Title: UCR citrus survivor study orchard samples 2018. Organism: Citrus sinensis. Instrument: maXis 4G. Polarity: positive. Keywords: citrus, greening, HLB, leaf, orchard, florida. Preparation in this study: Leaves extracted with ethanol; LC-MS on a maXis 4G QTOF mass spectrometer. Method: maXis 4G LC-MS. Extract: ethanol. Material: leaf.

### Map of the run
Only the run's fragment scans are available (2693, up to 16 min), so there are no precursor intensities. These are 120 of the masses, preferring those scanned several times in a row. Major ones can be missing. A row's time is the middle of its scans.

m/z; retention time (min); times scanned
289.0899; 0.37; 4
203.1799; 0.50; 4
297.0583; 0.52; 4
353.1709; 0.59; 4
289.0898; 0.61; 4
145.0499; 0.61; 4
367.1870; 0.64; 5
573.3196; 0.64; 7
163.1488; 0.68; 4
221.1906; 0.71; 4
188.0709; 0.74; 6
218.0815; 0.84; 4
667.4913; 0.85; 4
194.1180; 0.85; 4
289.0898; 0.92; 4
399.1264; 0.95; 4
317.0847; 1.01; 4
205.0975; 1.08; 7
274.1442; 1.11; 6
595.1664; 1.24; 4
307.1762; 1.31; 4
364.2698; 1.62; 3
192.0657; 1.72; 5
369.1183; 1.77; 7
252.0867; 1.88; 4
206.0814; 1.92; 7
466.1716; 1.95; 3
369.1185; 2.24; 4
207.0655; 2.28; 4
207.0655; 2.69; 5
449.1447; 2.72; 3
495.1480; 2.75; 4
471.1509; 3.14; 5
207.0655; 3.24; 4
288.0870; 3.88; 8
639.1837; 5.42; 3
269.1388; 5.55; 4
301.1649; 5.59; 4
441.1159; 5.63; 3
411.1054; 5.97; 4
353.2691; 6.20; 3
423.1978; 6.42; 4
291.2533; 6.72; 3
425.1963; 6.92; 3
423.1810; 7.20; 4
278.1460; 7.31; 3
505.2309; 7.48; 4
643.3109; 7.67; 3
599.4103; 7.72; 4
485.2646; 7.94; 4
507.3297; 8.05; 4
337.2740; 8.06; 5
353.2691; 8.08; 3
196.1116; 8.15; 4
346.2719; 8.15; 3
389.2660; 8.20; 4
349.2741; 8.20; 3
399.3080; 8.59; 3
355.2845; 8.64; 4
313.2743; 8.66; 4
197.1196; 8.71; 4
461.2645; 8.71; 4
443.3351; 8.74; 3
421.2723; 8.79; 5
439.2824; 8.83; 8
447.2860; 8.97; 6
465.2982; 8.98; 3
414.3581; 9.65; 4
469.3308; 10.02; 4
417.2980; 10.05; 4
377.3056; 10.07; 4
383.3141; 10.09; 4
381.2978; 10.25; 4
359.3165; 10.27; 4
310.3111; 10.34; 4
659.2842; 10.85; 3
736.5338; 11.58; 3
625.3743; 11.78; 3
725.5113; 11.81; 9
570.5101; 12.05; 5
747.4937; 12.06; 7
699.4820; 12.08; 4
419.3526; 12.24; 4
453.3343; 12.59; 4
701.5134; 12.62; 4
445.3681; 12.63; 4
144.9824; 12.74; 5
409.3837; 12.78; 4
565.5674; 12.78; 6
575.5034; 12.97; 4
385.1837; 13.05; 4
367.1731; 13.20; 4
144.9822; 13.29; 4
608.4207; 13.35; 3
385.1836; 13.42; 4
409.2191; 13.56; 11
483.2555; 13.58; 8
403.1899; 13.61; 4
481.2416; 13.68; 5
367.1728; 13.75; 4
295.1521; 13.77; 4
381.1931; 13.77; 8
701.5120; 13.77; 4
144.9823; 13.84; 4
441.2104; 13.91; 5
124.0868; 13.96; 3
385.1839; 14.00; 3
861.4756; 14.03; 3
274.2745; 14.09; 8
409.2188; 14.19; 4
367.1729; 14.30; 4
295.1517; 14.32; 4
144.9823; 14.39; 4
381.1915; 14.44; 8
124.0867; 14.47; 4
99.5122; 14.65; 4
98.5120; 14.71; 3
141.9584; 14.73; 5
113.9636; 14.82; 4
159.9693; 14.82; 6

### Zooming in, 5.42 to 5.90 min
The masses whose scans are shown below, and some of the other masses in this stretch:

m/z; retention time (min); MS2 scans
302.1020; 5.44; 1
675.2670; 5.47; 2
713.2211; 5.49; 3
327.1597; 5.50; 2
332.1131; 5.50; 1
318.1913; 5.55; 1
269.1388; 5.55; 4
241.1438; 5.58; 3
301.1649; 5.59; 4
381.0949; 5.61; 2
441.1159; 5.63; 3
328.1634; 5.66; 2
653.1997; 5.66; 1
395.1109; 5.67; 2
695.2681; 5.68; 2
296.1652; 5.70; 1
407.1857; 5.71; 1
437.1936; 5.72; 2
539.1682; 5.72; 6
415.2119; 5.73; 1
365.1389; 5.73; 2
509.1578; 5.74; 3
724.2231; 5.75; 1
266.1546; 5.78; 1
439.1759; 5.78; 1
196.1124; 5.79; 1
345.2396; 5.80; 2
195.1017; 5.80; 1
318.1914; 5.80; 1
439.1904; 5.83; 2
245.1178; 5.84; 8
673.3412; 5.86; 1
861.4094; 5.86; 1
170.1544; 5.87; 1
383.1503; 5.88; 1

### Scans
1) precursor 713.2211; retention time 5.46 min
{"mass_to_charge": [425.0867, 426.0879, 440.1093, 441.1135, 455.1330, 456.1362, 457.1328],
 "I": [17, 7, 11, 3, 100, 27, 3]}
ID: Formula candidates: C34H37N2O15+ 0.09.

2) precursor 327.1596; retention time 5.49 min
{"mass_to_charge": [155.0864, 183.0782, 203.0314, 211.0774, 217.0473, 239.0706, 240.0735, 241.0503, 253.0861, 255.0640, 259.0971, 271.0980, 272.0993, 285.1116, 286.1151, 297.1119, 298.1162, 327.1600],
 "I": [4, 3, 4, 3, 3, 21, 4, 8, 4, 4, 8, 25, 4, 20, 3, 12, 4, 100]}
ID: Likely formula C20H22O4 ([M+H]+, ion C20H23O4+).
Structure candidates for C20H22O4 [M+H]+, most likely first: Dentatin, C=CC(C)(C)c1c2c(c(OC)c3ccc(=O)oc13)C=CC(C)(C)O2: 29% | C=CC(C)(C)c1c(OC)c2c(c3ccc(=O)oc13)OC(C)(C)C=C2: 17% | other: 54%
Peak formulas, by exact mass: m/z 327.1600 C20H23O4+ (precursor) | m/z 297.1119 C18H17O4+ (loss of C2H6) | m/z 285.1116 C17H17O4+ (loss of C3H6) | m/z 259.0971 C15H15O4+ (loss of C5H8) | m/z 253.0861 C16H13O3+ (loss of C4H10O) | m/z 241.0503 C14H9O4+ (loss of C6H14) | m/z 239.0706 C15H11O3+ (loss of C5H12O) | m/z 155.0864 C12H11+

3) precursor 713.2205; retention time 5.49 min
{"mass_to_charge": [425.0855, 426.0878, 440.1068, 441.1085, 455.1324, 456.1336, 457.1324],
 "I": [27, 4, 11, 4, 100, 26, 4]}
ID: Formula candidates: C32H42O16P+ 0.31; C37H38NaO13+ 0.30.

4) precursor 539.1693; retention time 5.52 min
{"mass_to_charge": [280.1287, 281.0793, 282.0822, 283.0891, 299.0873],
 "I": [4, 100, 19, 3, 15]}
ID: The ion is C30H28NaO8+. This scan alone may not settle the call.
Peak formulas, by exact mass: m/z 281.0793 C15H14NaO4+

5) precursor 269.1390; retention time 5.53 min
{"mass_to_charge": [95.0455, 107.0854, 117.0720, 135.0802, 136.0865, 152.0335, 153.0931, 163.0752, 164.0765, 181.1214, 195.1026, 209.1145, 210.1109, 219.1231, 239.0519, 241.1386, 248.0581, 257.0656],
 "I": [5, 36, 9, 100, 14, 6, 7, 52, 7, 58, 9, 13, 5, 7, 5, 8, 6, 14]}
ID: Tentative composition C14H21O5+. This scan alone may not settle the call.
Peak formulas, by exact mass: m/z 219.1231 C10H19O5+ (loss of C4H2) | m/z 195.1026 C11H15O3+ (loss of C3H6O2) | m/z 163.0752 C10H11O2+ | m/z 135.0802 C9H11O+ | m/z 107.0854 C8H11+

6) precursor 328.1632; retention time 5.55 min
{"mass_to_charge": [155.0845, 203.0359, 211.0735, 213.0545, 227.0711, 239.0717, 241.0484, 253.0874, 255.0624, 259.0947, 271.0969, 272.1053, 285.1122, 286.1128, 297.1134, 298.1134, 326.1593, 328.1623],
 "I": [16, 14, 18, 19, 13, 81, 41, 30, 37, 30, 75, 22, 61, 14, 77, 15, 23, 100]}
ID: The ion is C20H23O4+. The selected precursor is its M+1 isotope peak.

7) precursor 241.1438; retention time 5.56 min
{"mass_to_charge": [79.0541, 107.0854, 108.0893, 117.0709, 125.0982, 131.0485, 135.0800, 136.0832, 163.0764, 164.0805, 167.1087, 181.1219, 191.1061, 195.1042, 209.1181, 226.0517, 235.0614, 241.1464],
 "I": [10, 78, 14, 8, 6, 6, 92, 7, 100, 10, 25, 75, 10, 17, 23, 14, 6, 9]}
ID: Tentative composition C13H21O4+. This scan alone may not settle the call.
Peak formulas, by exact mass: m/z 241.1464 C13H21O4+ (precursor) | m/z 209.1181 C12H17O3+ (loss of CH4O) | m/z 191.1061 C12H15O2+ | m/z 181.1219 C11H17O2+ (loss of C2H4O2) | m/z 163.0764 C10H11O2+ | m/z 135.0800 C9H11O+ | m/z 131.0485 C9H7O+ | m/z 117.0709 C9H9+ | m/z 107.0854 C8H11+ | m/z 79.0541 C6H7+

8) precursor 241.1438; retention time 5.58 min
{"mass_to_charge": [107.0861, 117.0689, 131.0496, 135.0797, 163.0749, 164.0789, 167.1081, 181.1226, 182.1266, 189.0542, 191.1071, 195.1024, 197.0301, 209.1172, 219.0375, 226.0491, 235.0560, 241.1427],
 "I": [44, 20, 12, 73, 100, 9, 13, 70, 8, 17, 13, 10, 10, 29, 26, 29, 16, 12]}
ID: Tentative composition C13H21O4+. This scan alone may not settle the call.
Peak formulas, by exact mass: m/z 241.1427 C13H21O4+ (precursor) | m/z 209.1172 C12H17O3+ (loss of CH4O) | m/z 195.1024 C11H15O3+ (loss of C2H6O) | m/z 191.1071 C12H15O2+ | m/z 181.1226 C11H17O2+ (loss of C2H4O2) | m/z 163.0749 C10H11O2+ | m/z 135.0797 C9H11O+ | m/z 131.0496 C9H7O+ | m/z 107.0861 C8H11+

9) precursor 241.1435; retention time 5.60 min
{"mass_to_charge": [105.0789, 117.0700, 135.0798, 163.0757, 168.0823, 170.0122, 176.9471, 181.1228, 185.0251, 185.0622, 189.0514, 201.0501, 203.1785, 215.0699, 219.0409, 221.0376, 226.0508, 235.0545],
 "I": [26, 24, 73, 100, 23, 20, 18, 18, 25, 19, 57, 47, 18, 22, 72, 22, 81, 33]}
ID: The ion is C13H21O4+. Some main peaks are unassigned, so the spectrum may be mixed.

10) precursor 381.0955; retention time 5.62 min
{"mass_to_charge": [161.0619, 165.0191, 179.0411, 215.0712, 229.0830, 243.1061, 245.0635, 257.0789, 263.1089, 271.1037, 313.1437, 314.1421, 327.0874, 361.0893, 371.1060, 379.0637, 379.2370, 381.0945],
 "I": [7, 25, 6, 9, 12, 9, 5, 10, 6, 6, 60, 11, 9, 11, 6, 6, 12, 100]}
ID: Tentative composition C19H18NaO7+.

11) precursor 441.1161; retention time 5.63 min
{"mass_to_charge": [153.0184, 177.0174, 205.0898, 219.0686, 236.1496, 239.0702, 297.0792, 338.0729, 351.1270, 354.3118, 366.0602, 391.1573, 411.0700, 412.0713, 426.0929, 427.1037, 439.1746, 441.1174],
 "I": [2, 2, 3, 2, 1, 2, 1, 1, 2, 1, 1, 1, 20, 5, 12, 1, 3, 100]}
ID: Likely formula C21H22O9 ([M+Na]+, ion C21H22NaO9+). Class: Flavonoids.
Structure candidates for C21H22O9 [M+Na]+, most likely first: Natsudaidain, COc1ccc(-c2oc3c(OC)c(OC)c(OC)c(OC)c3c(=O)c2O)cc1OC: 7% | 8-Hydroxy-3,5,7,3',4',5'-hexamethoxyflavone, COc1cc(-c2oc3c(O)c(OC)cc(OC)c3c(=O)c2OC)cc(OC)c1OC: 3% | other: 90%
Peak formulas, by exact mass: m/z 441.1174 C21H22NaO9+ (precursor) | m/z 426.0929 C20H19NaO9+• | m/z 411.0700 C19H16NaO9+ (loss of C2H6) | m/z 239.0702 C15H11O3+ | m/z 177.0174 C9H5O4+ | m/z 153.0184 C7H5O4+

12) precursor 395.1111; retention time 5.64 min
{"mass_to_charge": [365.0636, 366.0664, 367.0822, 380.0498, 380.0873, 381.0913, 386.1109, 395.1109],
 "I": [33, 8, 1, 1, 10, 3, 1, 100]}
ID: [M+Na]+ of C20H20O7; probably Tangeritin, COc1ccc(-c2cc(=O)c3c(OC)c(OC)c(OC)c(OC)c3o2)cc1 or a near isomer. Class: Flavonoids.
Structure candidates for C20H20O7 [M+Na]+, most likely first: Tangeritin, COc1ccc(-c2cc(=O)c3c(OC)c(OC)c(OC)c(OC)c3o2)cc1: 39% | 5,6,7,8-tetramethoxy-2-(2-methoxyphenyl)chromen-4-one, COc1ccccc1-c1cc(=O)c2c(OC)c(OC)c(OC)c(OC)c2o1: 5% | Sinensetin, COc1ccc(-c2cc(=O)c3c(OC)c(OC)c(OC)cc3o2)cc1OC: 4% | other: 52%
Peak formulas, by exact mass: m/z 395.1109 C20H20NaO7+ (precursor) | m/z 380.0873 C19H17NaO7+• | m/z 365.0636 C18H14NaO7+ (loss of C2H6)

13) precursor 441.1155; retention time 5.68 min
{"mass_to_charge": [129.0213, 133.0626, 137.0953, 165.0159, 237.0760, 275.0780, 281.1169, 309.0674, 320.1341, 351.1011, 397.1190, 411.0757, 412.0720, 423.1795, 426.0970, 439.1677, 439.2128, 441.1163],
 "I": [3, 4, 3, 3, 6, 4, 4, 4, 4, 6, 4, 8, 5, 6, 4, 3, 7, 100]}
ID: Tentative composition C21H22NaO9+.

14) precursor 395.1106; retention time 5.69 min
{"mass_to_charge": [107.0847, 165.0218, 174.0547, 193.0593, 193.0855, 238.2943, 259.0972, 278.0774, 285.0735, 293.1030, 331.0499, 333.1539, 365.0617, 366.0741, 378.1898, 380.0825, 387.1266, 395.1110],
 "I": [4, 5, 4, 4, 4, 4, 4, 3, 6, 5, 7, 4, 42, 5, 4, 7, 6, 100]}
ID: Likely formula C20H20O7 ([M+Na]+, ion C20H20NaO7+).

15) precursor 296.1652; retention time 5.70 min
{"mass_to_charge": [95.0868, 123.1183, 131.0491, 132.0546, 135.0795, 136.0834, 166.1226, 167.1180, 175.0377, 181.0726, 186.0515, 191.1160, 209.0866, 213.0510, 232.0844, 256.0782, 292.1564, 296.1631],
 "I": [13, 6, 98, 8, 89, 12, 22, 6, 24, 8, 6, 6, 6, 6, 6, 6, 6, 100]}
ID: Likely formula C19H21NO2 ([M+H]+, ion C19H22NO2+).
Structure candidates for C19H21NO2 [M+H]+, most likely first: Herclavine, COc1ccc(CCN(C)C(=O)C=Cc2ccccc2)cc1: 38% | CC(NC(=O)C=Cc1ccccc1)=C1C(=O)CC2C1C2(C)C: 12% | other: 50%
Peak formulas, by exact mass: m/z 296.1631 C19H22NO2+ (precursor) | m/z 166.1226 C10H16NO+ | m/z 135.0795 C9H11O+ | m/z 131.0491 C9H7O+

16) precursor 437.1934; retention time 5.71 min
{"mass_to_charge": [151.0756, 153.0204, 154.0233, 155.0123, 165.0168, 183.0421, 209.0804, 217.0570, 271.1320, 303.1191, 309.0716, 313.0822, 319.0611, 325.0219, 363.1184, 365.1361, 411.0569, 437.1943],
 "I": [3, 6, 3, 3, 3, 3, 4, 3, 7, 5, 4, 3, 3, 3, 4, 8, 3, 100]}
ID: Tentative composition C24H30NaO6+. This scan alone may not settle the call.

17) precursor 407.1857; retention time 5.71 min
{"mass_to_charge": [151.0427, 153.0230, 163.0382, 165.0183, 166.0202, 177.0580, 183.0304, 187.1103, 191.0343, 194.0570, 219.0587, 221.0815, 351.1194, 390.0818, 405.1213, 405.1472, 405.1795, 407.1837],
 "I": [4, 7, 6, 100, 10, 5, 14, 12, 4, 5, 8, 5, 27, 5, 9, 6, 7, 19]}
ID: Likely formula C25H26O5 ([M+H]+, ion C25H27O5+). Class: Flavonoids.
Structure candidates for C25H26O5 [M+H]+, most likely first: Euchrenone A10, CC(C)=CCc1c(O)cc(O)c2c1OC(c1ccc3c(c1)C=CC(C)(C)O3)CC2=O: 14% | CC(C)=CCc1c(O)cc2c(c1O)C(=O)CC(c1ccc3c(c1)C=CC(C)(C)O3)O2: 7% | other: 79%
Peak formulas, by exact mass: m/z 221.0815 C12H13O4+ | m/z 191.0343 C10H7O4+ | m/z 165.0183 C8H5O4+ | m/z 163.0382 C9H7O3+

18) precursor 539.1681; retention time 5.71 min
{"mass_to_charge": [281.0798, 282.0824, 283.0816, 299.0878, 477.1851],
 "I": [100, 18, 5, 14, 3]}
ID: The ion is C30H28NaO8+.

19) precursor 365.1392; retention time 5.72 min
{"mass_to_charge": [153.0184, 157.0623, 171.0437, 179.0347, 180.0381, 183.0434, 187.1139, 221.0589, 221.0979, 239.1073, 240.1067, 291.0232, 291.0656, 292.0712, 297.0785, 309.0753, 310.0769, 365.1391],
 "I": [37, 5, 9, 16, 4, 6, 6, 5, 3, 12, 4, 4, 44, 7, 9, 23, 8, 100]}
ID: Likely Abyssinoflavanone vi, CC(C)=CCc1cc(C2CC(=O)c3c(O)cc(O)cc3O2)cc2ccoc12 (C22H20O5, [M+H]+). Class: Flavonoids.
Structure candidates for C22H20O5 [M+H]+, most likely first: Abyssinoflavanone vi, CC(C)=CCc1cc(C2CC(=O)c3c(O)cc(O)cc3O2)cc2ccoc12: 71% | other: 29%
Peak formulas, by exact mass: m/z 365.1391 C22H21O5+ (precursor) | m/z 309.0753 C18H13O5+ (piece *Cc1cc(C2CC(=O)c3c(O)cc(O)cc3O2)cc2ccoc12) | m/z 291.0656 C18H11O4+ (loss of C4H10O) | m/z 239.1073 C16H15O2+ | m/z 221.0589 C15H9O2+ | m/z 183.0434 C12H7O2+ | m/z 179.0347 C9H7O4+ (piece *C1CC(=O)c2c(O)cc(O)cc2O1) | m/z 171.0437 C11H7O2+ | m/z 153.0184 C7H5O4+

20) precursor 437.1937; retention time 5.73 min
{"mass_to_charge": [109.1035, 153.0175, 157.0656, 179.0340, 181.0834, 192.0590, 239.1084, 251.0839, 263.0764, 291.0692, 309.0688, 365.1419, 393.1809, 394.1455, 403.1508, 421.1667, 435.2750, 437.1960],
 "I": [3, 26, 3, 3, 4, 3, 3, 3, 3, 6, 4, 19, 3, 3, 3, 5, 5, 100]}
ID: Tentative composition C24H30NaO6+.

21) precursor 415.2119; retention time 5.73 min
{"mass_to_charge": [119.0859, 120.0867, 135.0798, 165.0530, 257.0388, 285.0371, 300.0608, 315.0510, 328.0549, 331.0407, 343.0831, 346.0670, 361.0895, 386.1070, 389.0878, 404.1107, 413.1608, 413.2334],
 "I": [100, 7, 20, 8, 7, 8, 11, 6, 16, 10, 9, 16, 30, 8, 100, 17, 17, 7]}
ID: The ion is C24H31O6+. Some main peaks are unassigned, so the spectrum may be mixed.

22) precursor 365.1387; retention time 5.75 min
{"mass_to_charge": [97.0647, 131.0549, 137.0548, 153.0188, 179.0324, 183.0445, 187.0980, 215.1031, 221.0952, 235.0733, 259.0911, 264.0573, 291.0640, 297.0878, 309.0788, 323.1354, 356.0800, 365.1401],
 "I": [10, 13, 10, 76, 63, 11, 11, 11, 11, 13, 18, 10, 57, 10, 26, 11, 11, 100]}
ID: Likely formula C22H20O5 ([M+H]+, ion C22H21O5+).

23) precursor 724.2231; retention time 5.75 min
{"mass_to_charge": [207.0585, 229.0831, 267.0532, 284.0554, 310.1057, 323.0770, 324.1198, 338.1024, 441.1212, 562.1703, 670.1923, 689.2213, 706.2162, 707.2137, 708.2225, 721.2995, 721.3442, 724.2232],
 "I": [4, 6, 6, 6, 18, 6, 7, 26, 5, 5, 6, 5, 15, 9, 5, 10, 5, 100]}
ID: Mass differences fit 3 H2O to 670.1923, C6H10O5 to 562.1703.

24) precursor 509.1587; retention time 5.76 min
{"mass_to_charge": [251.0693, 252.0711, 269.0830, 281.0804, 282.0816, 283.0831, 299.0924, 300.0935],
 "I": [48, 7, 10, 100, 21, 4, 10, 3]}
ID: Formula candidates: C23H29N2O9S+ 0.18.

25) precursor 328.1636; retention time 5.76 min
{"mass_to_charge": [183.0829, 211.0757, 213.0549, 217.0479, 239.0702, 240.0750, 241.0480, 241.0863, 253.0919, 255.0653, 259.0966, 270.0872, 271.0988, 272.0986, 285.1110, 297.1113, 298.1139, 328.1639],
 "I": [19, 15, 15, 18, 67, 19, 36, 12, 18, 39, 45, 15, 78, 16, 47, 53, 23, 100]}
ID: Reads as calcium adduct ion (CaC15H30NO2S+).

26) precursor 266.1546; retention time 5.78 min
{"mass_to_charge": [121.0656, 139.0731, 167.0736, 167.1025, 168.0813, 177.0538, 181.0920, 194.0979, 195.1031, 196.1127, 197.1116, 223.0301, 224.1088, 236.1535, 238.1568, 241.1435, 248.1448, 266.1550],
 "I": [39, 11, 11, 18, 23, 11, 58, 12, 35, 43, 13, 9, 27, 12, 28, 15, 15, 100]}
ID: Tentative composition C18H20NO+.

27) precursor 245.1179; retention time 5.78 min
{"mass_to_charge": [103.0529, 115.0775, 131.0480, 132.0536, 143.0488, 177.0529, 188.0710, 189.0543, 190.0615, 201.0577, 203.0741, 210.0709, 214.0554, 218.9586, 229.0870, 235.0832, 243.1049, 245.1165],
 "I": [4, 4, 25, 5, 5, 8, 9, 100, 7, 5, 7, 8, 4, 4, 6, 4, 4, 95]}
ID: Tentatively Osthole, COc1ccc2ccc(=O)oc2c1CC=C(C)C or a related isomer (C15H16O3, [M+H]+). Class: Coumarins and derivatives.
Structure candidates for C15H16O3 [M+H]+, most likely first: Osthole, COc1ccc2ccc(=O)oc2c1CC=C(C)C: 49% | 7-methoxy-8-pent-2-enylchromen-2-one, CCC=CCc1c(OC)ccc2ccc(=O)oc12: 6% | 7-methoxy-8-(3-methylbut-3-enyl)chromen-2-one, C=C(C)CCc1c(OC)ccc2ccc(=O)oc12: 3% | other: 42%
Peak formulas, by exact mass: m/z 245.1165 C15H17O3+ (precursor) | m/z 189.0543 C11H9O3+ (loss of C4H8) | m/z 143.0488 C10H7O+

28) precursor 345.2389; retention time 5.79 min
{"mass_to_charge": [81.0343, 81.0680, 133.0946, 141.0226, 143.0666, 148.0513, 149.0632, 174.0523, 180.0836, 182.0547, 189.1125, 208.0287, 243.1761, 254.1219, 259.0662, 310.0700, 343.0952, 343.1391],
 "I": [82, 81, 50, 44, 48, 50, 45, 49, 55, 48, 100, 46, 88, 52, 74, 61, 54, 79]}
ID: Tentative composition C20H34NaO3+. This scan alone may not settle the call. Some main peaks are unassigned, so the spectrum may be mixed.

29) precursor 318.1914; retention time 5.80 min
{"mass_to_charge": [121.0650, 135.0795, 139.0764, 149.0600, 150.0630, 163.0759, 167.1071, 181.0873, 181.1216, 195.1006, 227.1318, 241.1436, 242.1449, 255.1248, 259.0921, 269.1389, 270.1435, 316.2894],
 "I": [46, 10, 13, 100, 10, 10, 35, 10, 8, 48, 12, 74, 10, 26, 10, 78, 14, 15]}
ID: Likely formula C15H24O6 ([M+NH4]+, ion C15H28NO6+). This scan alone may not settle the call.
Peak formulas, by exact mass: m/z 269.1389 C14H21O5+ | m/z 241.1436 C13H21O4+ (loss of C2H7NO2) | m/z 181.1216 C11H17O2+ | m/z 167.1071 C10H15O2+ | m/z 163.0759 C10H11O2+ | m/z 149.0600 C9H9O2+ | m/z 139.0764 C8H11O2+ | m/z 135.0795 C9H11O+ | m/z 121.0650 C8H9O+

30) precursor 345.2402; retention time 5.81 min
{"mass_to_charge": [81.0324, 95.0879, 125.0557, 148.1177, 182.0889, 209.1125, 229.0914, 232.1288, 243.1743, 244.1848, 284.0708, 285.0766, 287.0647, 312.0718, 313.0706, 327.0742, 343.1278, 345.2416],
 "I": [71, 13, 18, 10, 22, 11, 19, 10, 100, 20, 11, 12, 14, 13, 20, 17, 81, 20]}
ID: Tentative composition C20H34NaO3+. This scan alone may not settle the call. Some main peaks are unassigned, so the spectrum may be mixed.

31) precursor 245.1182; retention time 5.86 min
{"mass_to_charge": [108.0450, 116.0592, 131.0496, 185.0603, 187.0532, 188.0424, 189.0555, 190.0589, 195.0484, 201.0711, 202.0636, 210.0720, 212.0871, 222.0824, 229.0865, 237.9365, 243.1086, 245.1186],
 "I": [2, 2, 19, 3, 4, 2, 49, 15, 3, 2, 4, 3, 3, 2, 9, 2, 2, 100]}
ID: Likely formula C15H16O3 ([M+H]+, ion C15H17O3+). Class: Coumarins and derivatives.
Structure candidates for C15H16O3 [M+H]+, most likely first: Osthole, COc1ccc2ccc(=O)oc2c1CC=C(C)C: 34% | 7-methoxy-8-(3-methylbut-3-enyl)chromen-2-one, C=C(C)CCc1c(OC)ccc2ccc(=O)oc12: 5% | 7-methoxy-8-pent-2-enylchromen-2-one, CCC=CCc1c(OC)ccc2ccc(=O)oc12: 3% | other: 58%
Peak formulas, by exact mass: m/z 245.1186 C15H17O3+ (precursor) | m/z 229.0865 C14H13O3+ (loss of CH4) | m/z 189.0555 C11H9O3+ (loss of C4H8) | m/z 185.0603 C12H9O2+ (loss of C3H8O) | m/z 131.0496 C9H7O+

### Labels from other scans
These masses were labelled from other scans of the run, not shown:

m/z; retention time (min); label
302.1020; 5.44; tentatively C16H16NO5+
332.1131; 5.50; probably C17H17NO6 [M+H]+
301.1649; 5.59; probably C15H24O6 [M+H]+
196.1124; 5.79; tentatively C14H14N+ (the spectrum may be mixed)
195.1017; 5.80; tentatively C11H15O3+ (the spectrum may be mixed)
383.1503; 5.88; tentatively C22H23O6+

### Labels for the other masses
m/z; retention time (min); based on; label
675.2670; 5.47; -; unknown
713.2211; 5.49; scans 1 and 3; unknown
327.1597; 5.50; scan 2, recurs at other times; probably C20H22O4 [M+H]+ (perhaps background, or a peak's tail)
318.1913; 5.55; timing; probably [M+NH4]+ of the molecule that gives 301.1649 (C15H24O6)
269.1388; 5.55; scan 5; tentatively C14H21O5+
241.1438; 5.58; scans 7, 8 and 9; tentatively C13H21O4+
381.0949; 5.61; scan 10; tentatively C19H18NaO7+
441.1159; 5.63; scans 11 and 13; probably C21H22O9 [M+Na]+
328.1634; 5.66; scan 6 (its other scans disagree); perhaps an isotope peak of C20H23O4+
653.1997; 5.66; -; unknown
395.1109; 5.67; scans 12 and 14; likely Tangeritin or an isomer, C20H20O7 [M+Na]+
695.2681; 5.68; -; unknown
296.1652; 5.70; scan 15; probably C19H21NO2 [M+H]+
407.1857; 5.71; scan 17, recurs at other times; probably C25H26O5 [M+H]+ (perhaps background, or a peak's tail)
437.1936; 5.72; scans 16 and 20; tentatively C24H30NaO6+
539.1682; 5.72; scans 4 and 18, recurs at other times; probably C30H28NaO8+ (perhaps background, or a peak's tail)
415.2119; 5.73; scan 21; probably C24H31O6+ (the spectrum may be mixed)
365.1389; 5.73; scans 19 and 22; likely Abyssinoflavanone vi, C22H20O5 [M+H]+
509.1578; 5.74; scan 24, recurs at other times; unknown (perhaps background, or a peak's tail)
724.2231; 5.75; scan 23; unknown
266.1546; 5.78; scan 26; tentatively C18H20NO+
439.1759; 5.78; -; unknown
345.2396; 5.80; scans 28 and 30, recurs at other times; tentatively C20H34NaO3+ (the spectrum may be mixed) (perhaps background, or a peak's tail)
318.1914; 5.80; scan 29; probably C15H24O6 [M+NH4]+
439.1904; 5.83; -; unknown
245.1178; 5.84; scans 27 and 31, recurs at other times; tentatively Osthole or an isomer, C15H16O3 [M+H]+ (perhaps background, or a peak's tail)
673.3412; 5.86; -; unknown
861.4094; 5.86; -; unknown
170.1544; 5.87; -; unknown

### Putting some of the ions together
- At 5.59 min, 2 masses probably come from one molecule, C15H24O6: 301.1649 [M+H]+ and 318.1913 [M+NH4]+.